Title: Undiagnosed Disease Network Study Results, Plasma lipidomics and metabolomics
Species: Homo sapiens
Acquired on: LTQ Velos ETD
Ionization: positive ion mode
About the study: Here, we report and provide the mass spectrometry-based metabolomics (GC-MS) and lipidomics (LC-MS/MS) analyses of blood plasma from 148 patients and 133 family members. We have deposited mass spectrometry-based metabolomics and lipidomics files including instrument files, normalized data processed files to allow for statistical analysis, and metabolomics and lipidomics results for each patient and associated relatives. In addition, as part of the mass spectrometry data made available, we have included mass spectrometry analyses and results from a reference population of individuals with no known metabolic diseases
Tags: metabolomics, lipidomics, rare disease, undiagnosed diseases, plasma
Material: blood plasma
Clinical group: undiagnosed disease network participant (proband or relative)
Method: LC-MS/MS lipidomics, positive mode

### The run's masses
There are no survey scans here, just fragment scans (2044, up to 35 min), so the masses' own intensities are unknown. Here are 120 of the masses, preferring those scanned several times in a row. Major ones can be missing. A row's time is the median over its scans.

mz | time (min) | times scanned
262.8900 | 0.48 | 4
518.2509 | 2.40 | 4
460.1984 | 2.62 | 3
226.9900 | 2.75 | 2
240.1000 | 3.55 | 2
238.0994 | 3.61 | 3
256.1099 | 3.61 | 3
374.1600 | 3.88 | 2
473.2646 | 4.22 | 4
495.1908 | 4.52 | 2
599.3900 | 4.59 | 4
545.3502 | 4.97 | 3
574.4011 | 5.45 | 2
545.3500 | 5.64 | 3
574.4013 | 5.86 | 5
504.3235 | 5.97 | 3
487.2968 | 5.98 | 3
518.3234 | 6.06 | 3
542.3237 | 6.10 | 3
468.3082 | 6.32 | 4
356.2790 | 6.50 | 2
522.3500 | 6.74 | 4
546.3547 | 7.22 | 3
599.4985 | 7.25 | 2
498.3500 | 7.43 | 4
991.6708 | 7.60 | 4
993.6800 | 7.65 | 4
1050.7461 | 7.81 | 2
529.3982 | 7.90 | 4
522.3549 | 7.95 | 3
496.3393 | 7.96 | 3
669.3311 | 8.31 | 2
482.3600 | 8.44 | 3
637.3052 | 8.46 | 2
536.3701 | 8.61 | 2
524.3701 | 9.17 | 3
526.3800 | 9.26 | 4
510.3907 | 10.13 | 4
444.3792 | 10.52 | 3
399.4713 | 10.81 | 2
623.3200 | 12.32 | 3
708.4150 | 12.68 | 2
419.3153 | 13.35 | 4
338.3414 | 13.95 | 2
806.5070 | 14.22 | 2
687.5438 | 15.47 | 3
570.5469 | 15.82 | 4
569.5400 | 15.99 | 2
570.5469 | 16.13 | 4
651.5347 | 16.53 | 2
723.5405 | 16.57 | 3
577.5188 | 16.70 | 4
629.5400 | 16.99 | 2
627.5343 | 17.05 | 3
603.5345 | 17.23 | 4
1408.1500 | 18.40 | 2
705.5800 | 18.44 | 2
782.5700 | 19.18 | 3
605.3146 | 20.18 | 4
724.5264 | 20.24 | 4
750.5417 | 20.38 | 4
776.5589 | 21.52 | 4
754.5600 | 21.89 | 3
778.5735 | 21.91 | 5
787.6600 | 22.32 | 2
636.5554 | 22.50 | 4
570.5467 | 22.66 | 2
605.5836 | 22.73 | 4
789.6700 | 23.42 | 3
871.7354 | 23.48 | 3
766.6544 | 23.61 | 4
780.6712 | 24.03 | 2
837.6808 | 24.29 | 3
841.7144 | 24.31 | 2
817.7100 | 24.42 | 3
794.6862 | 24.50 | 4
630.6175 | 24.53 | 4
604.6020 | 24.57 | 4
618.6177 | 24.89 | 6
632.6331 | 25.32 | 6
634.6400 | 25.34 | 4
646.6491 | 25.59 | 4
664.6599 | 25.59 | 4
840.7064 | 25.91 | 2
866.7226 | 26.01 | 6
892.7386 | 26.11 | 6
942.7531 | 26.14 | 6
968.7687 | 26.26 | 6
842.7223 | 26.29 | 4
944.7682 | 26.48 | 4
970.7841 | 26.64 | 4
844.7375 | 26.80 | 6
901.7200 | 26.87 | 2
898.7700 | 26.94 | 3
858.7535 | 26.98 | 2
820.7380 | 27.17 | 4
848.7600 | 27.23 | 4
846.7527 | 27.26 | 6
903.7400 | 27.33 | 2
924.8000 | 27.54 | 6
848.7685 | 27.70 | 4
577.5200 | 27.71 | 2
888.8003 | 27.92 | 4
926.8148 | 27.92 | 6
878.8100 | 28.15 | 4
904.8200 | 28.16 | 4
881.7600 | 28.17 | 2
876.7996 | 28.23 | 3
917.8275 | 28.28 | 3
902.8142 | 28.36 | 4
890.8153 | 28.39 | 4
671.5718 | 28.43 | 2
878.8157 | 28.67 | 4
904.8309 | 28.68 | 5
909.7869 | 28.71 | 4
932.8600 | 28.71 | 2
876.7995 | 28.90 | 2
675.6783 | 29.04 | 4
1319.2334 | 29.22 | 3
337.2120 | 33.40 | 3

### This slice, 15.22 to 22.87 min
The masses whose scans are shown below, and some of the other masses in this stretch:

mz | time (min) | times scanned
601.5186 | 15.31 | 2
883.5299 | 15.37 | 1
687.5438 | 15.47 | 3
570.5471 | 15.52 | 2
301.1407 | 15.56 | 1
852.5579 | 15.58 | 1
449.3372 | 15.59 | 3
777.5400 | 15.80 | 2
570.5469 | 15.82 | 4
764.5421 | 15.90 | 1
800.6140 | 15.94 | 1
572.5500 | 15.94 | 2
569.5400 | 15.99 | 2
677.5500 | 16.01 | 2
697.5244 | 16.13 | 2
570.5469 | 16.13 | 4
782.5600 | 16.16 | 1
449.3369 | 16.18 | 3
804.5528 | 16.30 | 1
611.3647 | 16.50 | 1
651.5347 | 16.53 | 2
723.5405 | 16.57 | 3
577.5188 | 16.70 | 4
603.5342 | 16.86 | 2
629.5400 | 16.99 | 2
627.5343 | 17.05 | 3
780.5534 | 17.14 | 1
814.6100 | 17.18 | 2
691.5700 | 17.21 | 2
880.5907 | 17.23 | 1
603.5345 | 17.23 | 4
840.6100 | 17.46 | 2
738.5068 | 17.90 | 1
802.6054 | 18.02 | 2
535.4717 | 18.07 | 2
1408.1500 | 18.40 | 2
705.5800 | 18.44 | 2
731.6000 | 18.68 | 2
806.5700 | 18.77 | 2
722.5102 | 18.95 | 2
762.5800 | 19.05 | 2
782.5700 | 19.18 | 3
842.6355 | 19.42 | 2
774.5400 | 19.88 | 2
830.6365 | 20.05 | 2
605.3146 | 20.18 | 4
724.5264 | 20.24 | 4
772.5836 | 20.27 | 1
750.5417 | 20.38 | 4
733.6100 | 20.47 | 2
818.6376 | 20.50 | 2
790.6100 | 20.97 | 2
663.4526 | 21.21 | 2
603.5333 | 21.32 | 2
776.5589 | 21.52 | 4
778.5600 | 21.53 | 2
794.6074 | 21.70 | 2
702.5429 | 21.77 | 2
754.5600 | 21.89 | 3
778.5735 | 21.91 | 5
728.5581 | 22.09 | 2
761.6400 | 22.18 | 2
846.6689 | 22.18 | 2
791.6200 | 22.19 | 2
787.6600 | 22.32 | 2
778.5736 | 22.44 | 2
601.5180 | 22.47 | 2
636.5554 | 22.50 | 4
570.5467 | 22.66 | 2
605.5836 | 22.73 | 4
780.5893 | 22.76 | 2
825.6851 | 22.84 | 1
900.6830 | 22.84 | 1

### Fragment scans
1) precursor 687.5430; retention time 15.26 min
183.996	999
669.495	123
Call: The ion is C38H76N2O6P+. This scan alone may not settle the call.

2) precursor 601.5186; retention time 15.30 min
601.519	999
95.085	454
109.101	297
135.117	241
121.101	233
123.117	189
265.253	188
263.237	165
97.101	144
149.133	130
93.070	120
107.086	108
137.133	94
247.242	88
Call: Likely formula C39H70O5 ([M+H-H2O]+, ion C39H69O4+). (p = 0.84)

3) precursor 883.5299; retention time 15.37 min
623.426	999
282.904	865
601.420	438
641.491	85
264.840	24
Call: Likely the lipid PI 36:3 (C45H81O13P, [M+Na]+). This scan alone may not settle the call. (p = 0.75)

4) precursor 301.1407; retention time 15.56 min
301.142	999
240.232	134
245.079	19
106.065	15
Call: Best ion formula, uncertain: C16H22NaO4+.

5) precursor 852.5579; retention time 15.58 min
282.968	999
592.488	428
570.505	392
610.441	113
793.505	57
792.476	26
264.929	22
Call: Best ion formula, uncertain: C43H83NO13P+. Another ion of the same compound would help confirm this.

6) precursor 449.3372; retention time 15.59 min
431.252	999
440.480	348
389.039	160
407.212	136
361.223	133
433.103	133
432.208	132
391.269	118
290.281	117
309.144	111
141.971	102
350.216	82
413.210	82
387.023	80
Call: Best ion formula, uncertain: C26H45N2O4+. This scan alone may not settle the call. Some main peaks are unassigned, so the spectrum may be mixed.

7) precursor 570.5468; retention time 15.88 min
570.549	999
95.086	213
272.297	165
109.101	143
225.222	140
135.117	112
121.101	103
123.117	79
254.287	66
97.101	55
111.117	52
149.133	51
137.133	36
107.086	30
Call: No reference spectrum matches. No formula scored well. Low-mass fragments fit 135.117 C10H15+, 123.117 C9H15+, 121.101 C9H13+, 109.101 C8H13+, 95.086 C7H11+.

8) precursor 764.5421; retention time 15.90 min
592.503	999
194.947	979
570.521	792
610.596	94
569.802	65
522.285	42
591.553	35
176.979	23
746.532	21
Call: Best ion formula, uncertain: C40H79NO10P+. This scan alone may not settle the call.

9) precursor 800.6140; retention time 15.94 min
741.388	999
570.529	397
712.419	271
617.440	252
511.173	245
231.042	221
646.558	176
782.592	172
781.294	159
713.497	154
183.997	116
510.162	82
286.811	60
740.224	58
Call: Best ion formula, uncertain: C45H87NO8P+. This scan alone may not settle the call.

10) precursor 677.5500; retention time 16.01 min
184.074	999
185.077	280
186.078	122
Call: Reads as inorganic or metal-containing ion. This scan alone may not settle the call. (p = 0.78)

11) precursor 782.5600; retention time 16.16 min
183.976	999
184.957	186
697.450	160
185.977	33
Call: Best ion formula, uncertain: C44H79NO8P+. The selected precursor is its M+2 isotope peak.

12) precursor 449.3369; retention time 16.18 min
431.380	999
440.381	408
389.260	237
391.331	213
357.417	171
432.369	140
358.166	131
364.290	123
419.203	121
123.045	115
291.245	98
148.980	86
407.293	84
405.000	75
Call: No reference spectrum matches. No formula scored well. Low-mass fragments fit 123.045 C7H7O2+.

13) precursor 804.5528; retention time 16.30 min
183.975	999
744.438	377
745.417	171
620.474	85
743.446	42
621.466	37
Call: Best ion formula, uncertain: C46H79NO8P+.

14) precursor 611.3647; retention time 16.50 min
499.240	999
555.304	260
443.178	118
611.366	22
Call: Best ion formula, uncertain: C40H52O3P+. (p = 0.66).
Ranked candidates for C40H51O3P [M+H]+: 0.10 CC(C)(C)c1ccc(OP(Oc2ccc(-c3ccccc3)cc2)Oc2ccc(C(C)(C)C)cc2C(C)(C)C)c(C(C)(C)C)c1 (in silico) | 0.90 something else

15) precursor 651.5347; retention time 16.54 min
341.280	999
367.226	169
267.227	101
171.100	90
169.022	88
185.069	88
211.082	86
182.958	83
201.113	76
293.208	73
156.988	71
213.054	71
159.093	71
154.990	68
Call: The ion is C43H71O4+. This scan alone may not settle the call. Some main peaks are unassigned, so the spectrum may be mixed.

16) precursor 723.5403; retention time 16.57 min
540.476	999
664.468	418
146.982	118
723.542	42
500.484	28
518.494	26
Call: A weak lead: SM 34:2;O2, C39H77N2O6P, [M+Na]+. (p = 0.55)

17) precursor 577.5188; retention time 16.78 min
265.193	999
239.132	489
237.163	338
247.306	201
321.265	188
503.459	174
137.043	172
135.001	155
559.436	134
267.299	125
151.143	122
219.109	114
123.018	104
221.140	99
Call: The ion is C37H69O4+. This scan alone may not settle the call.

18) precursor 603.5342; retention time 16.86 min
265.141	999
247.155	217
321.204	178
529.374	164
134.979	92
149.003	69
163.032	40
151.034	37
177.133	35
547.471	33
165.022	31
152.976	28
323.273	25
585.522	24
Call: Best ion formula, uncertain: C39H71O4+.

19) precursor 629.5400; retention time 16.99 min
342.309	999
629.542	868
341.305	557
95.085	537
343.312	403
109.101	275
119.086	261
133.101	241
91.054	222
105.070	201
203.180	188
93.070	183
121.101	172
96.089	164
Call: Best ion formula, uncertain: C41H71O4+. The selected precursor is its M+2 isotope peak. (p = 0.68)

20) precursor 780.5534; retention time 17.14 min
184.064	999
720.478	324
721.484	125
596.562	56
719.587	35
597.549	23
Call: Best ion formula, uncertain: C44H79NO8P+. (p = 0.72)

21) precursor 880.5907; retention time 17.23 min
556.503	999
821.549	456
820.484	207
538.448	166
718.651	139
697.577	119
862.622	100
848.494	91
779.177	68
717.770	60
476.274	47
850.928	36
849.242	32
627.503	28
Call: Best ion formula, uncertain: C45H87NO13P+. This scan alone may not settle the call.

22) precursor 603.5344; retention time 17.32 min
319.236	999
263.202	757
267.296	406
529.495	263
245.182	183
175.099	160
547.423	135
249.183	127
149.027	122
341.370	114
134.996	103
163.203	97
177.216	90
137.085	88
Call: Best ion formula, uncertain: C39H71O4+. This scan alone may not settle the call. Some main peaks are unassigned, so the spectrum may be mixed.

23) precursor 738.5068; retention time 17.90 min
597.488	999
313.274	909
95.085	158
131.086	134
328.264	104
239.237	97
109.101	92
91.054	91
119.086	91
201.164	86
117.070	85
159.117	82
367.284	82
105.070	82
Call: The ion is C41H73NO8P+. (p = 1.00)

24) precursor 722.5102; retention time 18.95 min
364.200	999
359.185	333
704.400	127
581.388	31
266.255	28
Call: The ion is C41H73NO7P+. This scan alone may not settle the call.

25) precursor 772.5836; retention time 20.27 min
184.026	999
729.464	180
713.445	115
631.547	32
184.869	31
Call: Best ion formula, uncertain: C43H83NO8P+. Some main peaks are unassigned, so the spectrum may be mixed.

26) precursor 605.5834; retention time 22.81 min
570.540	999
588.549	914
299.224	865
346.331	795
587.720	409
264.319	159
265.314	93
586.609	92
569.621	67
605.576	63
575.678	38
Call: Reads as inorganic or metal-containing ion. This scan alone may not settle the call. (p = 0.78)

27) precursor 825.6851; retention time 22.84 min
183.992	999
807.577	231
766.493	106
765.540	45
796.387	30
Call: A weak lead: SM 43:3;O2, C48H93N2O6P, [M+H]+. This scan alone may not settle the call. (p = 0.54)

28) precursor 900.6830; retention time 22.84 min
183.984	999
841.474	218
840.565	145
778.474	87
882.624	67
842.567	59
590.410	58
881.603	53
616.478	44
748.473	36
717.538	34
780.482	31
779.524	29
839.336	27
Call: Best ion formula, uncertain: C54H95NO7P+. This scan alone may not settle the call. Some main peaks are unassigned, so the spectrum may be mixed.

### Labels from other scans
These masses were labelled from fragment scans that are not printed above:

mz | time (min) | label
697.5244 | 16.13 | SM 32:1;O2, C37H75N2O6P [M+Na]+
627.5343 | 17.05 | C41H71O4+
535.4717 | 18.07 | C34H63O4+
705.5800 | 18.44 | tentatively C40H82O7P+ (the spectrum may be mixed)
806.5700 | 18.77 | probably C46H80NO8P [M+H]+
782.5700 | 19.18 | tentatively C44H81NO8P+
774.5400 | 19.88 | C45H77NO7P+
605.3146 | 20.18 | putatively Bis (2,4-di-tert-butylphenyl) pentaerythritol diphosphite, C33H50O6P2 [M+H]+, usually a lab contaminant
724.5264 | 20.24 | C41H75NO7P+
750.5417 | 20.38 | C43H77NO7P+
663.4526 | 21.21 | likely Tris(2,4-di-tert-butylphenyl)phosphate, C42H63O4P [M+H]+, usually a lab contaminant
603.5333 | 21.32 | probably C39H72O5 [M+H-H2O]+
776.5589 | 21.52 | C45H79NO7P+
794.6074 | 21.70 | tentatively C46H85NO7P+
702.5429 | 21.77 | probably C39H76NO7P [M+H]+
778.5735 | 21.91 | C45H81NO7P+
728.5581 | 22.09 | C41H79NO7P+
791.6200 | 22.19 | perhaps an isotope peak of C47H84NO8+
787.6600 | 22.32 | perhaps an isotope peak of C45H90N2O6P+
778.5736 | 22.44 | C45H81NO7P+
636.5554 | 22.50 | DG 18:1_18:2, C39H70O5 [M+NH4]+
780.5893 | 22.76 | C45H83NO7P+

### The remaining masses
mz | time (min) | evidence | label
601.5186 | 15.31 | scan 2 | probably C39H70O5 [M+H-H2O]+
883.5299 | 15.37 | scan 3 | likely PI 36:3, C45H81O13P [M+Na]+
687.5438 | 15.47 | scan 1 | probably C38H76N2O6P+
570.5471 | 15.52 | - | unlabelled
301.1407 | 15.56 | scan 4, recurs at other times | tentatively C16H22NaO4+ (perhaps background, or a peak's tail)
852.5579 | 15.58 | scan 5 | tentatively C43H83NO13P+
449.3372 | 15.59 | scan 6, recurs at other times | tentatively C26H45N2O4+ (the spectrum may be mixed) (perhaps background, or a peak's tail)
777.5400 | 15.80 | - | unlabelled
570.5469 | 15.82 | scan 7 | unlabelled
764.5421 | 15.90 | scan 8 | tentatively C40H79NO10P+
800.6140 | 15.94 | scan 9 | tentatively C45H87NO8P+
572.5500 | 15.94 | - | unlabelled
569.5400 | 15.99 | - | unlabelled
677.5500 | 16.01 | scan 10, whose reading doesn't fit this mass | unlabelled
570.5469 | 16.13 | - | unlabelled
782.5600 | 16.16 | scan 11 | perhaps an isotope peak of C44H79NO8P+
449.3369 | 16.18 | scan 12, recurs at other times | unlabelled (perhaps background, or a peak's tail)
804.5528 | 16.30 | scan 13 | tentatively C46H79NO8P+
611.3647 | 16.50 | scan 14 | tentatively C40H52O3P+
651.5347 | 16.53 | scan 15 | probably C43H71O4+ (the spectrum may be mixed)
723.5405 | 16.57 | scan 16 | tentatively SM 34:2;O2, C39H77N2O6P [M+Na]+
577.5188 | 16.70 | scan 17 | probably C37H69O4+
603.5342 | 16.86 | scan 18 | tentatively C39H71O4+
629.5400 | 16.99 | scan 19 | perhaps an isotope peak of C41H71O4+
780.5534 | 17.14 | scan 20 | tentatively C44H79NO8P+
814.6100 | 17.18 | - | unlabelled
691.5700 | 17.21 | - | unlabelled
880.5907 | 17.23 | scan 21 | tentatively C45H87NO13P+
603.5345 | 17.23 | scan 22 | tentatively C39H71O4+ (the spectrum may be mixed)
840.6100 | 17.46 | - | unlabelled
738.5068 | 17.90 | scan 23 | C41H73NO8P+
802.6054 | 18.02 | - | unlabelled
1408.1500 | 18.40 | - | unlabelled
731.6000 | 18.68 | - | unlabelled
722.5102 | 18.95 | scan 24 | probably C41H73NO7P+
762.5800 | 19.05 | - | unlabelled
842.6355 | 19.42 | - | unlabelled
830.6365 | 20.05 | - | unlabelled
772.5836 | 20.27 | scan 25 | tentatively C43H83NO8P+ (the spectrum may be mixed)
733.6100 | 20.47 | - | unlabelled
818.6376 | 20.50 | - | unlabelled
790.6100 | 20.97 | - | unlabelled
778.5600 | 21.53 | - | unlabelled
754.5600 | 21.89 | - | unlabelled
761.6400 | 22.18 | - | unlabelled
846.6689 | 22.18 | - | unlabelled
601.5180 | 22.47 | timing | probably [M+H-H2O]+ of the molecule that gives 636.5554 (DG 18:1_18:2)
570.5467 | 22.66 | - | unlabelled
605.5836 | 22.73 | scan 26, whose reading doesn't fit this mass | unlabelled
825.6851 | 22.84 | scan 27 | tentatively SM 43:3;O2, C48H93N2O6P [M+H]+
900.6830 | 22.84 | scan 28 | tentatively C54H95NO7P+ (the spectrum may be mixed)

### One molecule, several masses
- At 22.50 min, 2 masses probably come from one molecule, DG 18:1_18:2 (C39H70O5): 636.5554 [M+NH4]+ and 601.5180 [M+H-H2O]+.